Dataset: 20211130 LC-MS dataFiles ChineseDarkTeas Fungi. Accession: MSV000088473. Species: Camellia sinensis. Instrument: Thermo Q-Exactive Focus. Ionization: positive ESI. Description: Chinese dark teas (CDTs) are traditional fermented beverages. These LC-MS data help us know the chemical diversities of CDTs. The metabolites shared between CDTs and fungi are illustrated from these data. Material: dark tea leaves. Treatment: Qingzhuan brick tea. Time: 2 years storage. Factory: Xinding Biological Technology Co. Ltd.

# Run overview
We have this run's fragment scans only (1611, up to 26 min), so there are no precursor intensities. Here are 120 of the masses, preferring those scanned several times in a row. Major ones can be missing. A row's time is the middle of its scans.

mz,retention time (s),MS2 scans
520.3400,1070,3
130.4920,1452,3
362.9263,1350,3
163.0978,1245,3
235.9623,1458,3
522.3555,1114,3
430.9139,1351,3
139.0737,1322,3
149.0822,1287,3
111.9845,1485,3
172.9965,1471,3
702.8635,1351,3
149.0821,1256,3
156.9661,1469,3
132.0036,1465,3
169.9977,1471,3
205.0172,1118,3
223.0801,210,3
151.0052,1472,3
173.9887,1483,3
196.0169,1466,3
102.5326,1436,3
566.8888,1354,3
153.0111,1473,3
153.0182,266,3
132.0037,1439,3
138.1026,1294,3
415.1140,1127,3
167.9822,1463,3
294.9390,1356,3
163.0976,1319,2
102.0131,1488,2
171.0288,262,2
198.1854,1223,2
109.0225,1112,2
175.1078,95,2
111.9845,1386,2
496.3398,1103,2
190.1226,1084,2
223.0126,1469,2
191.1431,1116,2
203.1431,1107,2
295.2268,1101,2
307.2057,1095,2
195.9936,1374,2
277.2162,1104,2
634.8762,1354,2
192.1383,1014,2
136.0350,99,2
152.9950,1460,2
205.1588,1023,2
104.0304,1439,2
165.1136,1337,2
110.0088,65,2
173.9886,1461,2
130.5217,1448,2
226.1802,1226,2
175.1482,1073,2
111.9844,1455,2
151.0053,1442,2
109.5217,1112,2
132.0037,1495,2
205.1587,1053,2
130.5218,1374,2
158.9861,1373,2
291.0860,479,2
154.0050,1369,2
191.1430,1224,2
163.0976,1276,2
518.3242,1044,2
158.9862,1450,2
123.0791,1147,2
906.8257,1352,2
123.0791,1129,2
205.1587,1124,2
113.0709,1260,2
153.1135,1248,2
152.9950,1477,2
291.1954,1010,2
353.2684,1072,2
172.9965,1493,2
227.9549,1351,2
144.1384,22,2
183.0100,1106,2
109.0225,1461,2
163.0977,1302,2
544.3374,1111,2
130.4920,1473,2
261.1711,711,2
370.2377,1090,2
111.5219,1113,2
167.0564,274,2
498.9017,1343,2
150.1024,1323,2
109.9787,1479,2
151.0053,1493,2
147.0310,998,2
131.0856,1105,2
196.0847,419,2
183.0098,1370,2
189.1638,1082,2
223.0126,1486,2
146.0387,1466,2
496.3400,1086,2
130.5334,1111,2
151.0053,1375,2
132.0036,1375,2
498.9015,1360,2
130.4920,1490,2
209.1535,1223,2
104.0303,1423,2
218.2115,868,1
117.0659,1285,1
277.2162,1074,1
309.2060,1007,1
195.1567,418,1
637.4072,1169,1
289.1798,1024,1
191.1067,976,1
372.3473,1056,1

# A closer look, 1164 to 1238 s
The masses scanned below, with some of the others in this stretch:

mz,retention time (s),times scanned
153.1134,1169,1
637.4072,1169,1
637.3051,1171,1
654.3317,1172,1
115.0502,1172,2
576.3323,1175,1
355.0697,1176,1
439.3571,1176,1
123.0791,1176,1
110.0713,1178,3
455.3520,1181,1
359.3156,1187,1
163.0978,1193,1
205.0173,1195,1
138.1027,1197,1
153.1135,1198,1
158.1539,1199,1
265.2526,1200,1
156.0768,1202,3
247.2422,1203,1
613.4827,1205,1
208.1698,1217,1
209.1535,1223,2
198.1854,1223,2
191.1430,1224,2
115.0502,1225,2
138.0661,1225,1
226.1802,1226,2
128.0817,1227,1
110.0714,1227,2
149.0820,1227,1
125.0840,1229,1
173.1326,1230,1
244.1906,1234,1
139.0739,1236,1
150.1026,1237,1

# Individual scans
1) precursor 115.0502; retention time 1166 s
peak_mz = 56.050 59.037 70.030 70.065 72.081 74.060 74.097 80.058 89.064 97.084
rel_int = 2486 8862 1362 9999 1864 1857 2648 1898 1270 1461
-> Ion formula probably C4H7N2O2+.

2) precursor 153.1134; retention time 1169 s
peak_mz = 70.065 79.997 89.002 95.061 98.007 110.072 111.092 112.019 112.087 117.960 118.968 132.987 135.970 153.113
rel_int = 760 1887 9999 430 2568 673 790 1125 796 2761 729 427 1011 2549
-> Ion formula C7H13N4+; adduct and structure open. A better scan would help confirm this. Some main peaks are unassigned, so the spectrum may be mixed.

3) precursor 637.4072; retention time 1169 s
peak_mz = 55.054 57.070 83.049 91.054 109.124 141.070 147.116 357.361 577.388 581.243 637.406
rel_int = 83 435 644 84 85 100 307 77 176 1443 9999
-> Mass differences fit C2H4O2 to 577.388. Fragments with one fitting formula: 141.070 C11H9+, 91.054 C7H7+, 83.049 C5H7O+, 57.070 C4H9+, 55.054 C4H7+. No formula scored well. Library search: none.

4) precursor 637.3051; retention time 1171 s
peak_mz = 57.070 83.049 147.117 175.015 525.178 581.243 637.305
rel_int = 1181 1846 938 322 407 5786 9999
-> Ion formula probably C33H51O8P2+. Another ion of the same compound would help confirm this. Estimated probability 0.76.
Peak formulas, by exact mass: 57.070 = C4H9+; 83.049 = C5H7O+; 147.117 = C11H15+; 175.015 = C6H8O4P+; 581.243 = C29H43O8P2+ (C4H8 lost); 637.305 = C33H51O8P2+ precursor

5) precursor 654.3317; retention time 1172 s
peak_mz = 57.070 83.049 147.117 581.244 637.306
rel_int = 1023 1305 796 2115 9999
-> Tentatively CC(C)(C)c1ccc(OP2(=O)OCC3(CO2)COP(=O)(Oc2ccc(C(C)(C)C)cc2C(C)(C)C)OC3)c(C(C)(C)C)c1 (C33H50O8P2, [M+NH4]+). Estimated probability 0.61.
Chance of each structure for C33H50O8P2 [M+NH4]+: CC(C)(C)c1ccc(OP2(=O)OCC3(CO2)COP(=O)(Oc2ccc(C(C)(C)C)cc2C(C)(C)C)OC3)c(C(C)(C)C)c1 (0.61); none of these (0.39)
Peak formulas, by exact mass: 57.070 = C4H9+; 83.049 = C5H7O+; 147.117 = C11H15+; 581.244 = C29H43O8P2+ (C4H11N lost); 637.306 = C33H51O8P2+ (NH3 lost)

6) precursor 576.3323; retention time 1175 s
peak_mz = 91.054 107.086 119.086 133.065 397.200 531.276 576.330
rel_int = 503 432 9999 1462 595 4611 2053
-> Ion formula probably C35H46NO6+. A better scan would help confirm this. Estimated probability 0.88.
Peak formulas, by exact mass: 91.054 = C7H7+; 107.086 = C8H11+; 119.086 = C9H11+; 133.065 = C9H9O+; 531.276 = C33H39O6+ (C2H7N lost); 576.330 = C35H46NO6+ precursor

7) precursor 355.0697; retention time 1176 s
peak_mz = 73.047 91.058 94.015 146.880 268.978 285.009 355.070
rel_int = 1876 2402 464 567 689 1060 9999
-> Reads as siloxane background ion. Estimated probability 0.95.

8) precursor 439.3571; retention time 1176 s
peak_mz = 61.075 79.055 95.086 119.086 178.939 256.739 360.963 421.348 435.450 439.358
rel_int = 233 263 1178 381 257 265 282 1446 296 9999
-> Ion formula probably C30H47O2+. Estimated probability 0.88.
Chance of each structure: CC(C=O)=CCCC(C)C1CCC2(C)C3=CCC4C(C)(C)C(O)CCC45CC35CCC12C as [M+H]+ (0.11); CC(C)=CCCC(C)C1C(O)CC2(C)C3=CCC4C(C)(C)C(=O)CCC4(C)C3=CCC12C as [M+H]+ (0.08); Lucidadiol, CC(=CCCC(C)C1CCC2(C)C3=C(CCC12C)C1(C)CCC(O)C(C)(C)C1CC3=O)CO as [M+H-H2O]+ (0.06); none of these (0.75)
Peak formulas, by exact mass: 79.055 = C6H7+; 95.086 = C7H11+; 119.086 = C9H11+; 421.348 = C30H45O+ (H2O lost); 439.358 = C30H47O2+ precursor

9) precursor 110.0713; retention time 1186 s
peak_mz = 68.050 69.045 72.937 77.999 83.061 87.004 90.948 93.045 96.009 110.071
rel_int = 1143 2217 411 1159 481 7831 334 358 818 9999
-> Ion C5H8N3+, likely [M+H]+ of C5H7N3; structure open.

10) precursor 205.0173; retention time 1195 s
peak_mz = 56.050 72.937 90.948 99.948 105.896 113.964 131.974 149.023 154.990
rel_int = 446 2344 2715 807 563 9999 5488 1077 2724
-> Reads as inorganic or metal-containing ion. Estimated probability 0.80.

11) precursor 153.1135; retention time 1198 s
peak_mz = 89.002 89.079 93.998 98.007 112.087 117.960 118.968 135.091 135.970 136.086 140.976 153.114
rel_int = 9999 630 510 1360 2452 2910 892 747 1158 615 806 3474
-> Ion formula C7H13N4+; adduct and structure open. A better scan would help confirm this. Some main peaks are unassigned, so the spectrum may be mixed.

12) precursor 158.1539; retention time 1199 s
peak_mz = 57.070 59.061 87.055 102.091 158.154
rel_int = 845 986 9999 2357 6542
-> Ion C9H20NO+, likely [M+H]+ of C9H19NO; structure open.

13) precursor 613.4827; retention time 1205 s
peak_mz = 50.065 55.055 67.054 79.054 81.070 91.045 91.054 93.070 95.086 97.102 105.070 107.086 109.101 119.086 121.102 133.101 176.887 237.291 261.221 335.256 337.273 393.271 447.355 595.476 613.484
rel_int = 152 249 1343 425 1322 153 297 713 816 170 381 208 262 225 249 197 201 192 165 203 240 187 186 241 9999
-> Ion C39H65O5+, likely [M+H]+ of C39H64O5; structure open. Estimated probability 0.90.
Peak formulas, by exact mass: 55.055 = C4H7+; 67.054 = C5H7+; 79.054 = C6H7+; 81.070 = C6H9+; 91.054 = C7H7+; 93.070 = C7H9+; 95.086 = C7H11+; 97.102 = C7H13+; 105.070 = C8H9+; 107.086 = C8H11+; 109.101 = C8H13+; 119.086 = C9H11+; 121.102 = C9H13+; 133.101 = C10H13+; 261.221 = C18H29O+; 613.484 = C39H65O5+ precursor

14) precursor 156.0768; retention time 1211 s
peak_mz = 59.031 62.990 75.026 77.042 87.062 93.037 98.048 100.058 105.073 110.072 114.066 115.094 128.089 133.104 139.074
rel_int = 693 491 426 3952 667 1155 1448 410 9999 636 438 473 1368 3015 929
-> Ion formula probably C6H10N3O2+. A better scan would help confirm this. Some main peaks are unassigned, so the spectrum may be mixed.

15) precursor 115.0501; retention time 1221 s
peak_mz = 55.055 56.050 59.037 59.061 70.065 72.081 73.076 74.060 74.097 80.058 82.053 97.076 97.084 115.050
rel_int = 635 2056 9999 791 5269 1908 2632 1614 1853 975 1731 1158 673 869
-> Ion formula probably C4H7N2O2+.

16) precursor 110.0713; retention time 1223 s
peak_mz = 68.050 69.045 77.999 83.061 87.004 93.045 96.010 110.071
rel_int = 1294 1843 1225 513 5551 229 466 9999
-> Ion formula probably C5H8N3+.

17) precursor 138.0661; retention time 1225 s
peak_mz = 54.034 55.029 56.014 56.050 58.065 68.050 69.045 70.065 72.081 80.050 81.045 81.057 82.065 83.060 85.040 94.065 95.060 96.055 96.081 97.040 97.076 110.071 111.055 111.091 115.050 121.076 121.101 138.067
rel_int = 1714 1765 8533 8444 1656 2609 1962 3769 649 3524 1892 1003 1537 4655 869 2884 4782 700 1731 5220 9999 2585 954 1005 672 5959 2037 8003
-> Ion formula C6H8N3O+; adduct and structure open. Estimated probability 1.00.
Peak formulas, by exact mass: 54.034 = C3H4N+ (C3H4N2O lost); 55.029 = C2H3N2+ (C4H5NO lost); 56.014 = C2H2NO+ (C4H6N2 lost); 56.050 = C3H6N+ (C3H2N2O lost); 68.050 = C4H6N+ (C2H2N2O lost); 69.045 = C3H5N2+ (C3H3NO lost); 70.065 = C4H8N+ (C2N2O lost); 80.050 = C5H6N+ (CH2N2O lost); 81.045 = C4H5N2+ (C2H3NO lost); 82.065 = C5H8N+ (CN2O lost); 83.060 = C4H7N2+ (C2HNO lost); 85.040 = C3H5N2O+ (C3H3N lost); 95.060 = C5H7N2+ (HNCO lost); 96.055 = C4H6N3+ (C2H2O lost); 97.040 = C4H5N2O+ (C2H3N lost); 110.071 = C5H8N3+ (CO lost); 111.055 = C5H7N2O+ (HCN lost); 138.067 = C6H8N3O+ precursor

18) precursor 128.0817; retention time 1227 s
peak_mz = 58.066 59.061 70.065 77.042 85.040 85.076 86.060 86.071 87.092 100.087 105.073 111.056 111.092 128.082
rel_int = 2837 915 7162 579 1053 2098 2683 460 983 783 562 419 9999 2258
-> Ion formula probably C5H10N3O+. Estimated probability 0.80.
Peak formulas, by exact mass: 58.066 = C3H8N+ (C2H2N2O lost); 59.061 = C2H7N2+ (C3H3NO lost); 70.065 = C4H8N+ (CH2N2O lost); 85.040 = C3H5N2O+ (C2H5N lost); 85.076 = C4H9N2+ (HNCO lost); 86.060 = C4H8NO+ (CH2N2 lost); 86.071 = C3H8N3+ (C2H2O lost); 100.087 = C4H10N3+ (CO lost); 111.056 = C5H7N2O+ (NH3 lost); 128.082 = C5H10N3O+ precursor

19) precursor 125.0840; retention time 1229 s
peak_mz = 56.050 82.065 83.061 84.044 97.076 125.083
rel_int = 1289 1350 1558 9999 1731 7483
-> Fragments with one fitting formula: 97.076 C5H9N2+, 84.044 C4H6NO+, 83.061 C4H7N2+, 82.065 C5H8N+, 56.050 C3H6N+. Possible markers: 84.044 (glutamate or glutamine fragment). No formula scored well. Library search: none.

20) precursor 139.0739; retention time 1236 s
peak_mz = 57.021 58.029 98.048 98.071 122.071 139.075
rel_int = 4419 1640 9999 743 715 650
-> Fragments with one fitting formula: 122.071 C6H8N3+, 98.071 C4H8N3+. No formula scored well. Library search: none.

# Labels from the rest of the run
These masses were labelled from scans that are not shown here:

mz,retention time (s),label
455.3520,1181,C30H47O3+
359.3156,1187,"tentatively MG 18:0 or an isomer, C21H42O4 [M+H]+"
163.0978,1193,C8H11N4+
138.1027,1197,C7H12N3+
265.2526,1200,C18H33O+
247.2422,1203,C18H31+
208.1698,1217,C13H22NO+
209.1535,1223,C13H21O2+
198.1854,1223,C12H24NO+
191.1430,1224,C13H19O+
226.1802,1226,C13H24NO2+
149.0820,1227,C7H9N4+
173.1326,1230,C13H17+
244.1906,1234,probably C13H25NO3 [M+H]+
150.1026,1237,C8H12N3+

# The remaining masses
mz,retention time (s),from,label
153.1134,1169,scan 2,probably C7H13N4+ (the spectrum may be mixed)
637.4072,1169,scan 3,unlabelled
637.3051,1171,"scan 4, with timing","probably [M+H]+ of the molecule that gives 654.3317 (C33H50O8P2), usually a lab contaminant"
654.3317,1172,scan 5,"tentatively CC(C)(C)c1ccc(OP2(=O)OCC3(CO2)COP(=O)(Oc2ccc(C(C)(C)C)cc2C(C)(C)C)OC3)c(C(C)(C)C)c1, C33H50O8P2 [M+NH4]+, usually a lab contaminant"
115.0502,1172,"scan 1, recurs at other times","tentatively C4H7N2O2+ (perhaps background, or a peak's tail)"
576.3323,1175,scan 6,tentatively C35H46NO6+
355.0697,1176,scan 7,probably a siloxane background ion
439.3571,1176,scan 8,tentatively C30H47O2+
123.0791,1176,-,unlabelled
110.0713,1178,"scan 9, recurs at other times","probably C5H7N3 [M+H]+ (perhaps background, or a peak's tail)"
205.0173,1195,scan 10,probably an inorganic or metal-containing ion
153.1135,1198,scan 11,probably C7H13N4+ (the spectrum may be mixed)
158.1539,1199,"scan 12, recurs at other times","probably C9H19NO [M+H]+ (perhaps background, or a peak's tail)"
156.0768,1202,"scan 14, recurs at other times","tentatively C6H10N3O2+ (the spectrum may be mixed) (perhaps background, or a peak's tail)"
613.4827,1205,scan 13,probably C39H64O5 [M+H]+
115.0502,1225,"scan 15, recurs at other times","tentatively C4H7N2O2+ (perhaps background, or a peak's tail)"
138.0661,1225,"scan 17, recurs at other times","C6H8N3O+ (perhaps background, or a peak's tail)"
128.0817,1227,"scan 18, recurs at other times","tentatively C5H10N3O+ (perhaps background, or a peak's tail)"
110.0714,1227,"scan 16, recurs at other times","tentatively C5H8N3+ (perhaps background, or a peak's tail)"
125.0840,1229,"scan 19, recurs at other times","unlabelled (perhaps background, or a peak's tail)"
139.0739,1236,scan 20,unlabelled

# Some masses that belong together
- At 1172 s, 2 masses probably come from one molecule, tentatively CC(C)(C)c1ccc(OP2(=O)OCC3(CO2)COP(=O)(Oc2ccc(C(C)(C)C)cc2C(C)(C)C)OC3)c(C(C)(C)C)c1 (C33H50O8P2), usually a lab contaminant: 654.3317 [M+NH4]+ and 637.3051 [M+H]+.